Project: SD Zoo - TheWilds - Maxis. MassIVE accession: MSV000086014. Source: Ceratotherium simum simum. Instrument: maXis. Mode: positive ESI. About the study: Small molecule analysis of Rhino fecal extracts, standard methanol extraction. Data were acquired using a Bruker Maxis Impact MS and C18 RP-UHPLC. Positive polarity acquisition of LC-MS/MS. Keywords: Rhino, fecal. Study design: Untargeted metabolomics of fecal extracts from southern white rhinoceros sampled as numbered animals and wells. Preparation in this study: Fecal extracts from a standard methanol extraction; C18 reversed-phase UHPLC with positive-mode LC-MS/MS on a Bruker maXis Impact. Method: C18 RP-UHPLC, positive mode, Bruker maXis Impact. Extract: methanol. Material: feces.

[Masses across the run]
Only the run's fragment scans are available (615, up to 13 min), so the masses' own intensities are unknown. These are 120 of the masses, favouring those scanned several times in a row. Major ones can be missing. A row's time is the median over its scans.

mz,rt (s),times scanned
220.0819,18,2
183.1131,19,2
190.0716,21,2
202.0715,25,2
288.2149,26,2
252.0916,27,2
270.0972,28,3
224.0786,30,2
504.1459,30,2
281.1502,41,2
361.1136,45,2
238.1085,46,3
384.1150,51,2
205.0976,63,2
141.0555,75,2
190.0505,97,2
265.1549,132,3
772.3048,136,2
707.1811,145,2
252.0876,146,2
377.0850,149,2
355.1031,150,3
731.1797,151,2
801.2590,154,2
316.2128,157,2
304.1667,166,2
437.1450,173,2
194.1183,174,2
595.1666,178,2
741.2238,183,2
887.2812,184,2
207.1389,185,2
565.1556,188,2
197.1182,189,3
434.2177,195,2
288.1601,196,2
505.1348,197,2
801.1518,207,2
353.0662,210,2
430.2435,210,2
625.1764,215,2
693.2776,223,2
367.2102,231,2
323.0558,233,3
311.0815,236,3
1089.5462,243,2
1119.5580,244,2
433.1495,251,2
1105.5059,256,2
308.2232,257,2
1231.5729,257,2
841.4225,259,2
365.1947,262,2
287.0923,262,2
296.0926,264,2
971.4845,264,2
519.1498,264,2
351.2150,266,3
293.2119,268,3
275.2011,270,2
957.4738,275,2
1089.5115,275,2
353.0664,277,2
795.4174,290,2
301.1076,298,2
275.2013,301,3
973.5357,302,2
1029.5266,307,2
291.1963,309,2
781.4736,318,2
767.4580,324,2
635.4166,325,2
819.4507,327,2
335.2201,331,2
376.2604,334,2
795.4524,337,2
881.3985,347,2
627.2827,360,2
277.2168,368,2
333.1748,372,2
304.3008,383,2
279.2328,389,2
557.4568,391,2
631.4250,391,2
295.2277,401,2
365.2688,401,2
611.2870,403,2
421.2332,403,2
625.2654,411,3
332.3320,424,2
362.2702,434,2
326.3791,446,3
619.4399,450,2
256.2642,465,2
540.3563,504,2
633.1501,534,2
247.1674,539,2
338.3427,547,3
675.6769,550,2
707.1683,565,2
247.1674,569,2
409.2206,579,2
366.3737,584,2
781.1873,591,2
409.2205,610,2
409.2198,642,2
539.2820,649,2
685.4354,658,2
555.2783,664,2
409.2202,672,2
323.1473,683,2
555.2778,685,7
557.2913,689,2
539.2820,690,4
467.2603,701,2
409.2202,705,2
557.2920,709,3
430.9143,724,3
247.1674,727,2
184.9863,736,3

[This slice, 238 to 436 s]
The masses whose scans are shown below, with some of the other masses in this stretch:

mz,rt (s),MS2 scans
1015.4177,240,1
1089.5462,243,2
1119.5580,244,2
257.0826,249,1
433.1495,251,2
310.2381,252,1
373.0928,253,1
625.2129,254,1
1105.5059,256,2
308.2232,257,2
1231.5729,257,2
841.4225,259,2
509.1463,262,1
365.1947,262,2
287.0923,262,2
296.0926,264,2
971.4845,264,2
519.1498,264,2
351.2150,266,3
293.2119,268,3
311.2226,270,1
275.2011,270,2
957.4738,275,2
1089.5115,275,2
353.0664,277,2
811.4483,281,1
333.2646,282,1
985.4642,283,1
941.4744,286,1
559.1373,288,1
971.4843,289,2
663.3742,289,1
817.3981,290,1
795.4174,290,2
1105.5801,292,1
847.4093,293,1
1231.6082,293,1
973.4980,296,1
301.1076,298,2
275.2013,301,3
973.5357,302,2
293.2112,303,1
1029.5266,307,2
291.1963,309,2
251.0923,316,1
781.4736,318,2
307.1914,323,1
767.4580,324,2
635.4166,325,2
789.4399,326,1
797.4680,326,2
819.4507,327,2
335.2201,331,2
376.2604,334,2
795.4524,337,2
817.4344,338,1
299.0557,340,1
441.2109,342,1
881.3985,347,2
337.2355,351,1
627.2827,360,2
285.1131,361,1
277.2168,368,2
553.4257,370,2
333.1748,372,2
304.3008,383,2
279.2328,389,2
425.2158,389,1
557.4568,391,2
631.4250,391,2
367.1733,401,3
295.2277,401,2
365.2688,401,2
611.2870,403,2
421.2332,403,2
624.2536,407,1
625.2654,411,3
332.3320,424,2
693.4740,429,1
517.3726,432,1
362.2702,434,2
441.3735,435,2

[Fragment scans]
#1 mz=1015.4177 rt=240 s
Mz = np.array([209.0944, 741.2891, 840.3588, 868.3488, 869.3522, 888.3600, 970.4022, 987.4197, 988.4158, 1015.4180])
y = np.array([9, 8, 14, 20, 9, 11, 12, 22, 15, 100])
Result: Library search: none. Formula: undetermined. Neutral losses: CH3NO to 970.4022.

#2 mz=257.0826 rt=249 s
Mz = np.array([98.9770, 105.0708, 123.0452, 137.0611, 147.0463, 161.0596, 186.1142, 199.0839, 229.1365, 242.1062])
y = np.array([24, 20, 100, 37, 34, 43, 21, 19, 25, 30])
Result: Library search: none. Formula: undetermined. By mass alone: 137.0611 C8H9O2+, 123.0452 C7H7O2+, 105.0708 C8H9+.

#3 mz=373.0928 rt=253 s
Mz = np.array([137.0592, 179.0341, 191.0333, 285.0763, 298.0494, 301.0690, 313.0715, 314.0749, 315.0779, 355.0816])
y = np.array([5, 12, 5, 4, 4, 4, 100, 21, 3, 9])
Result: Likely formula C19H16O8 ([M+H]+, ion C19H17O8+).

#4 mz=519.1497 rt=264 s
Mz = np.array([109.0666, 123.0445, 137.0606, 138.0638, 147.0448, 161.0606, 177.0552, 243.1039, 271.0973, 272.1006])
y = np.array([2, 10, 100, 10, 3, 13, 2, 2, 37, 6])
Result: Tentatively 6'-Malonyl-3-Glu Medicarpin (NMR), COc1ccc2c(c1)OC1c3ccc(OC4OC(COC(=O)CC(=O)O)C(O)C(O)C4O)cc3OCC21 or a related isomer (C25H26O12, [M+H]+).

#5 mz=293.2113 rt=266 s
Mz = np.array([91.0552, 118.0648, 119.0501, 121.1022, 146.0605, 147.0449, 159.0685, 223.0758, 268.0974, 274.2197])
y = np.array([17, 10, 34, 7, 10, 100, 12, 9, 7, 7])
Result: Ion formula probably C18H29O3+.

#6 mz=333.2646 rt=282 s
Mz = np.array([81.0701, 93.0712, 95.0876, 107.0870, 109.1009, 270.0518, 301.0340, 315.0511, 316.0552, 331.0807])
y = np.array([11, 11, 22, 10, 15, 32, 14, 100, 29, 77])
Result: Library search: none. Formula: undetermined. By mass alone: 107.0870 C8H11+, 93.0712 C7H9+, 81.0701 C6H9+.

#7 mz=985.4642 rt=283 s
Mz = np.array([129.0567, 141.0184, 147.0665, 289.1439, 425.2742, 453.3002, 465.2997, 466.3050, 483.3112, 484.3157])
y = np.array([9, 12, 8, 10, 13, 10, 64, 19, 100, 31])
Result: Likely formula C48H72O21 ([M+H]+, ion C48H73O21+).

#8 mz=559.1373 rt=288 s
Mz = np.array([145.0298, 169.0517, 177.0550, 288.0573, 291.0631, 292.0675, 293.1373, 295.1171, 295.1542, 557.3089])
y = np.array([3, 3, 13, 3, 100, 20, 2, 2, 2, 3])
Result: Ion formula C32H24NaO8+; adduct and structure open.

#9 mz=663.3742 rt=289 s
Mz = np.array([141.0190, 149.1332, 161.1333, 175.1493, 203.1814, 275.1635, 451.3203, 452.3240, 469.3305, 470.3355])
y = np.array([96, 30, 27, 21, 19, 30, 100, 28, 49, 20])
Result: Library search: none. Formula: undetermined. By mass alone: 161.1333 C12H17+, 149.1332 C11H17+.

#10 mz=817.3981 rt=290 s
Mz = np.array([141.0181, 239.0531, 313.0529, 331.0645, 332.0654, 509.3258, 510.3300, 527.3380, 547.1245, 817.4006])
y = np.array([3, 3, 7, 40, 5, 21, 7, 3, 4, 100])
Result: Likely formula C41H62O15 ([M+Na]+, ion C41H62NaO15+).

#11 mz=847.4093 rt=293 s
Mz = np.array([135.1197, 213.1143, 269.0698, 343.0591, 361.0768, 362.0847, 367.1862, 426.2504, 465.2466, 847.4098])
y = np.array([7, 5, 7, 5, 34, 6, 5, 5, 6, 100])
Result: Ion formula C42H64NaO16+; adduct and structure open.
Candidates for C42H64O16 [M+Na]+, with the chance of each: CC1(C)CCC2(C(=O)O)C(O)CC3(C)C(=CCC4C5(C)CCC(OC6OC(C(=O)O)C(O)C(O)C6OC6OC(CO)C(O)C(O)C6O)C(C)(C=O)C5CCC43C)C2C1: 13% | other: 87%

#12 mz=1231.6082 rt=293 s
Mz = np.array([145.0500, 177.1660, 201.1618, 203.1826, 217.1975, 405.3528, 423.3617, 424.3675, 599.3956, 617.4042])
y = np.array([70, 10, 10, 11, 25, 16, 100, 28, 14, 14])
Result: Ion formula C60H95O26+; adduct and structure open.

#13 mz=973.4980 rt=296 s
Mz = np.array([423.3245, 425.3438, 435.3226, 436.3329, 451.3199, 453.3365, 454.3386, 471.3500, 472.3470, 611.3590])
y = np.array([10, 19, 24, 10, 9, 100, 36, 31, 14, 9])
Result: Ion formula probably C48H75O20+. The selected precursor is its M+2 isotope peak.

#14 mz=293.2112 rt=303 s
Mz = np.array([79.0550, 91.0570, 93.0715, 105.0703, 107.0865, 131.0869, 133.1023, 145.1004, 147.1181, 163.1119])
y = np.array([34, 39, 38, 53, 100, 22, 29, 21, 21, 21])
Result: Likely formula C18H28O3 ([M+H]+, ion C18H29O3+).

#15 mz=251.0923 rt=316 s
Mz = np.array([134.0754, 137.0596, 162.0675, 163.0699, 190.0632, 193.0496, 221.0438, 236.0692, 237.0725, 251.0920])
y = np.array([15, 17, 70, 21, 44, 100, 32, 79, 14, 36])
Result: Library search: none. Formula: undetermined.

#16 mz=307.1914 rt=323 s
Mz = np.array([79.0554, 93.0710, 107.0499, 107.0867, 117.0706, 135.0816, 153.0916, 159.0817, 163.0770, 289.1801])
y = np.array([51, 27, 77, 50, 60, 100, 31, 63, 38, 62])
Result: Tentatively the lipid FA 18:5;O2 (C18H26O4, [M+H]+).

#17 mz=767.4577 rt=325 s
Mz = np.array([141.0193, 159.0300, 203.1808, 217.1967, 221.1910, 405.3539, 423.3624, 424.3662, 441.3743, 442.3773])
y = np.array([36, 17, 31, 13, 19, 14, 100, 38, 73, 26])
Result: Likely Soyasaponin IV, CC1(C)CC(O)C2(C)CCC3(C)C(=CCC4C5(C)CCC(OC6OC(C(=O)O)C(O)C(O)C6OC6OCC(O)C(O)C6O)C(C)(CO)C5CCC43C)C2C1 or a close isomer (C41H66O13, [M+H]+).
Candidates for C41H66O13 [M+H]+, with the chance of each: Soyasaponin IV, CC1(C)CC(O)C2(C)CCC3(C)C(=CCC4C5(C)CCC(OC6OC(C(=O)O)C(O)C(O)C6OC6OCC(O)C(O)C6O)C(C)(CO)C5CCC43C)C2C1: 31% | CC1(C)CC(O)C2(C)CCC3(C)C(=CCC4C5(C)CCC(OC6OC(C(=O)O)C(O)C(O)C6OC6OC(CO)C(O)C6O)C(C)(CO)C5CCC43C)C2C1: 5% | other: 64%

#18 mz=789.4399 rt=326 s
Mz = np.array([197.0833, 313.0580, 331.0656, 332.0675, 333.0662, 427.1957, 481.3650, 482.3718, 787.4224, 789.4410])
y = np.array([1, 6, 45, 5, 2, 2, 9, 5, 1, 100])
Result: Comes out with scan 17, and the two masses fit one molecule, C41H66O13, as [M+H]+ there and [M+Na]+ here. Likely Soyasaponin IV, CC1(C)CC(O)C2(C)CCC3(C)C(=CCC4C5(C)CCC(OC6OC(C(=O)O)C(O)C(O)C6OC6OCC(O)C(O)C6O)C(C)(CO)C5CCC43C)C2C1 or a close isomer (C41H66O13, [M+Na]+).
Candidates for C41H66O13 [M+Na]+, with the chance of each: Soyasaponin IV, CC1(C)CC(O)C2(C)CCC3(C)C(=CCC4C5(C)CCC(OC6OC(C(=O)O)C(O)C(O)C6OC6OCC(O)C(O)C6O)C(C)(CO)C5CCC43C)C2C1: 23% | other: 77%

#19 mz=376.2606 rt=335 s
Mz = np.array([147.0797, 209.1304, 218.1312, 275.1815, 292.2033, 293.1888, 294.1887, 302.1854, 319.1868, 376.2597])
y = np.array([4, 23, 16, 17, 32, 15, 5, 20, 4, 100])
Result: [M+H]+ of C21H33N3O3; best candidate, uncertain: CC(C)(C)C(=O)Nc1cc(NC(=O)C(C)(C)C)cc(NC(=O)C(C)(C)C)c1. Class: Benzene and substituted derivatives.
Candidates for C21H33N3O3 [M+H]+, with the chance of each: CC(C)(C)C(=O)Nc1cc(NC(=O)C(C)(C)C)cc(NC(=O)C(C)(C)C)c1: 68% | other: 32%

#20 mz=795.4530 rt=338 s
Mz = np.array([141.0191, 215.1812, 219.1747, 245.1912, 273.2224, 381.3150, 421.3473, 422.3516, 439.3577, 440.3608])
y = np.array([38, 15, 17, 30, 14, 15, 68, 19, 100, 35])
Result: Likely formula C42H66O14 ([M+H]+, ion C42H67O14+).
Candidates for C42H66O14 [M+H]+, with the chance of each: CC1(C)CC(=O)C2(C)CCC3(C)C(=CCC4C5(C)CCC(OC6OC(C(=O)O)C(O)C(O)C6OC6OC(CO)C(O)C(O)C6O)C(C)(CO)C5CCC43C)C2C1: 11% | other: 89%

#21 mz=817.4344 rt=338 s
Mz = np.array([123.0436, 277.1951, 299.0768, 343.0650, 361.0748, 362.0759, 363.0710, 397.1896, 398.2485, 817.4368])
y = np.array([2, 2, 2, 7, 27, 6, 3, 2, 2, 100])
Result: Appears at about the same time as scan 20, and together they fit one molecule, C42H66O14, as [M+H]+ there and [M+Na]+ here. That would make the ion C42H66NaO14+.
Candidates for C42H66O14 [M+Na]+, with the chance of each: CC1(C)CCC2(C(=O)OC3OC(C(=O)O)C(O)C(O)C3OC3OC(CO)C(O)C(O)C3O)CCC3(C)C(=CCC4C5(C)CCC(O)C(C)(C)C5CCC43C)C2C1: 12% | CC1(C)CC(=O)C2(C)CCC3(C)C(=CCC4C5(C)CCC(OC6OC(C(=O)O)C(O)C(O)C6OC6OC(CO)C(O)C(O)C6O)C(C)(CO)C5CCC43C)C2C1: 11% | CC1CCC2(C(=O)O)CCC3(C)C(=CCC4C5(C)CCC(OC6OC(C(=O)O)C(O)C(O)C6OC6OC(CO)C(O)C(O)C6O)C(C)(C)C5CCC43C)C2C1C: 9% | CC1(C(=O)O)CCC2(C)CCC3(C)C(=CCC4C5(C)CCC(OC6OC(CO)C(O)C(O)C6OC6OC(C(=O)O)C(O)C(O)C6O)C(C)(C)C5CCC43C)C2C1: 4% | other: 64%

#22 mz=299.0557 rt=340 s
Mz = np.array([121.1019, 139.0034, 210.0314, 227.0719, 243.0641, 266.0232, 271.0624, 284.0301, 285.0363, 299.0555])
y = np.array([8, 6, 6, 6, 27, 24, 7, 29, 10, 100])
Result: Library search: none. Formula: undetermined. Neutral losses: CO to 271.0624.

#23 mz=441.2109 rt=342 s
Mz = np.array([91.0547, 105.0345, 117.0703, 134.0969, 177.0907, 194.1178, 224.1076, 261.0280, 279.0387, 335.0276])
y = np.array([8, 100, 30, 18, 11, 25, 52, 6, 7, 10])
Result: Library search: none. Formula: undetermined. By mass alone: 134.0969 C9H12N+, 117.0703 C9H9+, 91.0547 C7H7+.

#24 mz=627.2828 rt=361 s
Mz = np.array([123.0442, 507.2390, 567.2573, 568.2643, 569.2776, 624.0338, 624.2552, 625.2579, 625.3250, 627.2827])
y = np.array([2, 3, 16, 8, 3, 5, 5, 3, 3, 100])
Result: Ion formula probably C35H39N4O7+. A better scan would help confirm this.

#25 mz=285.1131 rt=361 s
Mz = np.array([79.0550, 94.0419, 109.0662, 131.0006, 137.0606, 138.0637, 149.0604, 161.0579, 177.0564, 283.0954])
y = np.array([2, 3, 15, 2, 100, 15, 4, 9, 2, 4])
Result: Tentatively 3,9-Dimethoxypterocarpan, COc1ccc2c(c1)OC1c3ccc(OC)cc3OCC21 or a related isomer (C17H16O4, [M+H]+). Class: Isoflavonoids.

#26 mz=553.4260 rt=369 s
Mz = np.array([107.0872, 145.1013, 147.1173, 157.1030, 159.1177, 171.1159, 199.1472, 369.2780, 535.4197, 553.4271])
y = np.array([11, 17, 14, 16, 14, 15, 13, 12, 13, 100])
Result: Ion formula probably C36H57O4+.

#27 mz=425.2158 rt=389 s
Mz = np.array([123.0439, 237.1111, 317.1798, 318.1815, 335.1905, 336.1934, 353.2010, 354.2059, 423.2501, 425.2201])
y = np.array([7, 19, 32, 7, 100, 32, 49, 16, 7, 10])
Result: Ion formula probably C20H34NaO8+. This spectrum alone may not be enough to confirm it. Some main peaks are unassigned, so the spectrum may be mixed.

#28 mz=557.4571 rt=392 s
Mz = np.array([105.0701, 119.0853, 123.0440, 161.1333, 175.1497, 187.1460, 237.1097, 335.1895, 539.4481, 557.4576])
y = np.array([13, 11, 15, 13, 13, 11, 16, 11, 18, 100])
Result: Ion formula probably C36H61O4+.

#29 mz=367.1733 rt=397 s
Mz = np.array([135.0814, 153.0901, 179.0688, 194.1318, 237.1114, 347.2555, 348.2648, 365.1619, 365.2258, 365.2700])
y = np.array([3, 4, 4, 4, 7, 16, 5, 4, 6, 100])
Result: Ion formula probably C17H28NaO7+. This spectrum alone may not be enough to confirm it. Some main peaks are unassigned, so the spectrum may be mixed.

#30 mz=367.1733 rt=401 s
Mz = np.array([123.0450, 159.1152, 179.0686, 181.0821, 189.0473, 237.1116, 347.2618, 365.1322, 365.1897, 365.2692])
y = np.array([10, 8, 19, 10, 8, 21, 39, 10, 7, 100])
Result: Ion formula probably C17H28NaO7+. This spectrum alone may not be enough to confirm it. Some main peaks are unassigned, so the spectrum may be mixed.

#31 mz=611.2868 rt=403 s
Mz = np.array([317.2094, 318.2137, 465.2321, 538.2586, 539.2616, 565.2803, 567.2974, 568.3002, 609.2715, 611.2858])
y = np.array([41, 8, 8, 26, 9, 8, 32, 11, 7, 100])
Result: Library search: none. Formula: undetermined. Neutral losses: CO2 to 567.2974, C6H10O4 to 465.2321.

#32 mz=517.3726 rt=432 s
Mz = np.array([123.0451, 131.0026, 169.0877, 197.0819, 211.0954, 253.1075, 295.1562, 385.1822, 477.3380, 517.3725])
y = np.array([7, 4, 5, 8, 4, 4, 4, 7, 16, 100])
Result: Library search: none. Formula: undetermined. By mass alone: 169.0877 C9H13O3+, 123.0451 C7H7O2+.

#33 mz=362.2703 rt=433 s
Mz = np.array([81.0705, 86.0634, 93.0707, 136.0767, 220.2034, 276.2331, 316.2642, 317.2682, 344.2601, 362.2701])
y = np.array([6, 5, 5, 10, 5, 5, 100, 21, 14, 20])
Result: Ion formula probably C22H36NO3+.

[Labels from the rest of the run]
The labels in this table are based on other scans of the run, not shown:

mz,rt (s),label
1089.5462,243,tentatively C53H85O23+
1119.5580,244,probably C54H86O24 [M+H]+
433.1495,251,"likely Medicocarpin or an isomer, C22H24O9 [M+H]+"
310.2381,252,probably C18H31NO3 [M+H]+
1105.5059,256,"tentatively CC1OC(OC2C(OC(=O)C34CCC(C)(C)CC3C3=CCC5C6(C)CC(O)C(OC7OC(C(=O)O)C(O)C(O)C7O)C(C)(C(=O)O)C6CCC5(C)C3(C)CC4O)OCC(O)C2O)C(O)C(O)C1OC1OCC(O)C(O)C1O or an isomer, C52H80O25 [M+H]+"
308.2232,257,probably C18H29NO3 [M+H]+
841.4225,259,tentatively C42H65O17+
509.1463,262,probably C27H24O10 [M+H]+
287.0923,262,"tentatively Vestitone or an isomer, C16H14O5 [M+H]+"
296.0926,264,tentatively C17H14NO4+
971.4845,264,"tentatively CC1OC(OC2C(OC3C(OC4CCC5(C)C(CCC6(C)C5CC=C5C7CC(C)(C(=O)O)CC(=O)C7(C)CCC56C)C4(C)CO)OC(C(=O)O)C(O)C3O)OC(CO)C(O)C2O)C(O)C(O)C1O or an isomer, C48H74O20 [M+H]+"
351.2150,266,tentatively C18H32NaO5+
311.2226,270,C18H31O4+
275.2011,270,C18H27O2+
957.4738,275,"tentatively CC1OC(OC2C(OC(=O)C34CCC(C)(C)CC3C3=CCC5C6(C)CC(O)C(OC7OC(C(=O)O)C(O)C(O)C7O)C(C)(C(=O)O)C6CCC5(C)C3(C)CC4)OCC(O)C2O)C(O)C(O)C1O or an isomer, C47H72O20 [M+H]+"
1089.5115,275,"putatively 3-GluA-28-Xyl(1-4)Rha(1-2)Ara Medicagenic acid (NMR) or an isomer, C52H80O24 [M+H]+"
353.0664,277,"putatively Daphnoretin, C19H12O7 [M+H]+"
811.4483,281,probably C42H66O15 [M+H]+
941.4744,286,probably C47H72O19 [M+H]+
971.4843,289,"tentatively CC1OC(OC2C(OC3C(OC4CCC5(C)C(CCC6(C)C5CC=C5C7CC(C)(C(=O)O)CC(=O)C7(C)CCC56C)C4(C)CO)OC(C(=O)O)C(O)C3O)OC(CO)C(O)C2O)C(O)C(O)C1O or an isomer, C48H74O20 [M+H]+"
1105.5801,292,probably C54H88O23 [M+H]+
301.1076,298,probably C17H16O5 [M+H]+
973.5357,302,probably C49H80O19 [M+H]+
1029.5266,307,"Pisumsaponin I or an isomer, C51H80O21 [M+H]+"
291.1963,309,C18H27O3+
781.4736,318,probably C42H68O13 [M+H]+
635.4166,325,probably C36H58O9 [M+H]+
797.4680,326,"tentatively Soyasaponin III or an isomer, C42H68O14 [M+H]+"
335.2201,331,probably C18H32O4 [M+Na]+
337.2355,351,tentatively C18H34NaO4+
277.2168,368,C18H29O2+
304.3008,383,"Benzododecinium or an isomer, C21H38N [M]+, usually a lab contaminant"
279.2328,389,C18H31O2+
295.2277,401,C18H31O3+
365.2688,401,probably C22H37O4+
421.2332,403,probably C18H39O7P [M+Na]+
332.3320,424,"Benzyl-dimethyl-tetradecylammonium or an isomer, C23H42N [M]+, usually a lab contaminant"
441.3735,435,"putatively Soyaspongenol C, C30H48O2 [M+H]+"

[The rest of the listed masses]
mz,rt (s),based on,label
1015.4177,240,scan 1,unknown
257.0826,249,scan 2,unknown
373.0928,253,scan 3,probably C19H16O8 [M+H]+
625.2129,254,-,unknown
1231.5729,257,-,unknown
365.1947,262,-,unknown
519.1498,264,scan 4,"tentatively 6'-Malonyl-3-Glu Medicarpin (NMR) or an isomer, C25H26O12 [M+H]+"
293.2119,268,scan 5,tentatively C18H29O3+
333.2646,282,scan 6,unknown
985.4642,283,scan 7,probably C48H72O21 [M+H]+
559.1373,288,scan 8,C32H24NaO8+
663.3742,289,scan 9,unknown
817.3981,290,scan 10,probably C41H62O15 [M+Na]+
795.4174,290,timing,probably [M+H]+ of the molecule that gives 817.3981 (C41H62O15)
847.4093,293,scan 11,C42H64NaO16+
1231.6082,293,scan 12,probably C60H95O26+
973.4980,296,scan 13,perhaps an isotope peak of C48H75O20+
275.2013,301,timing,probably [M+H-H2O]+ of the molecule that gives 293.2112 (C18H28O3)
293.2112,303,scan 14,probably C18H28O3 [M+H]+
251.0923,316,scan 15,unknown
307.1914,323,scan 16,"tentatively FA 18:5;O2, C18H26O4 [M+H]+"
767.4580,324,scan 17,"likely Soyasaponin IV or an isomer, C41H66O13 [M+H]+"
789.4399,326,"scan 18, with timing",probably [M+Na]+ of the molecule that gives 767.4580 (likely Soyasaponin IV or an isomer)
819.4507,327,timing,probably [M+Na]+ of the molecule that gives 797.4680 (tentatively Soyasaponin III or an isomer)
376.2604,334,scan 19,"tentatively CC(C)(C)C(=O)Nc1cc(NC(=O)C(C)(C)C)cc(NC(=O)C(C)(C)C)c1, C21H33N3O3 [M+H]+, usually a lab contaminant"
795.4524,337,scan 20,probably C42H66O14 [M+H]+
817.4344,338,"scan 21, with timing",probably [M+Na]+ of the molecule that gives 795.4524 (C42H66O14)
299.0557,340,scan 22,unknown
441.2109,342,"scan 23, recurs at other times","unknown (perhaps background, or a peak's tail)"
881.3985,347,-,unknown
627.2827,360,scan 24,tentatively C35H39N4O7+
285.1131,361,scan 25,"tentatively 3,9-Dimethoxypterocarpan or an isomer, C17H16O4 [M+H]+"
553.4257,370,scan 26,tentatively C36H57O4+
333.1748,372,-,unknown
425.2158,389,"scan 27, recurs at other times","tentatively C20H34NaO8+ (the spectrum may be mixed) (perhaps background, or a peak's tail)"
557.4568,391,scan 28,tentatively C36H61O4+
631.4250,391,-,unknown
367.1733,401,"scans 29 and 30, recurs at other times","tentatively C17H28NaO7+ (the spectrum may be mixed) (perhaps background, or a peak's tail)"
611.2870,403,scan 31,unknown
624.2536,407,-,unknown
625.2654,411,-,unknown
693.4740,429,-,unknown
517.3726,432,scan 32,unknown
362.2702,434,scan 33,tentatively C22H36NO3+

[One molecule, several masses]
- At 290 s, 2 masses probably come from one molecule, C41H62O15: 817.3981 [M+Na]+ and 795.4174 [M+H]+.
- At 303 s, 2 masses probably come from one molecule, C18H28O3: 293.2112 [M+H]+ and 275.2013 [M+H-H2O]+.
- At 324 s, 2 masses probably come from one molecule, likely Soyasaponin IV or an isomer (C41H66O13): 767.4580 [M+H]+ and 789.4399 [M+Na]+.
- At 326 s, 2 masses probably come from one molecule, tentatively Soyasaponin III or an isomer (C42H68O14): 797.4680 [M+H]+ and 819.4507 [M+Na]+.
- At 337 s, 2 masses probably come from one molecule, C42H66O14: 795.4524 [M+H]+ and 817.4344 [M+Na]+.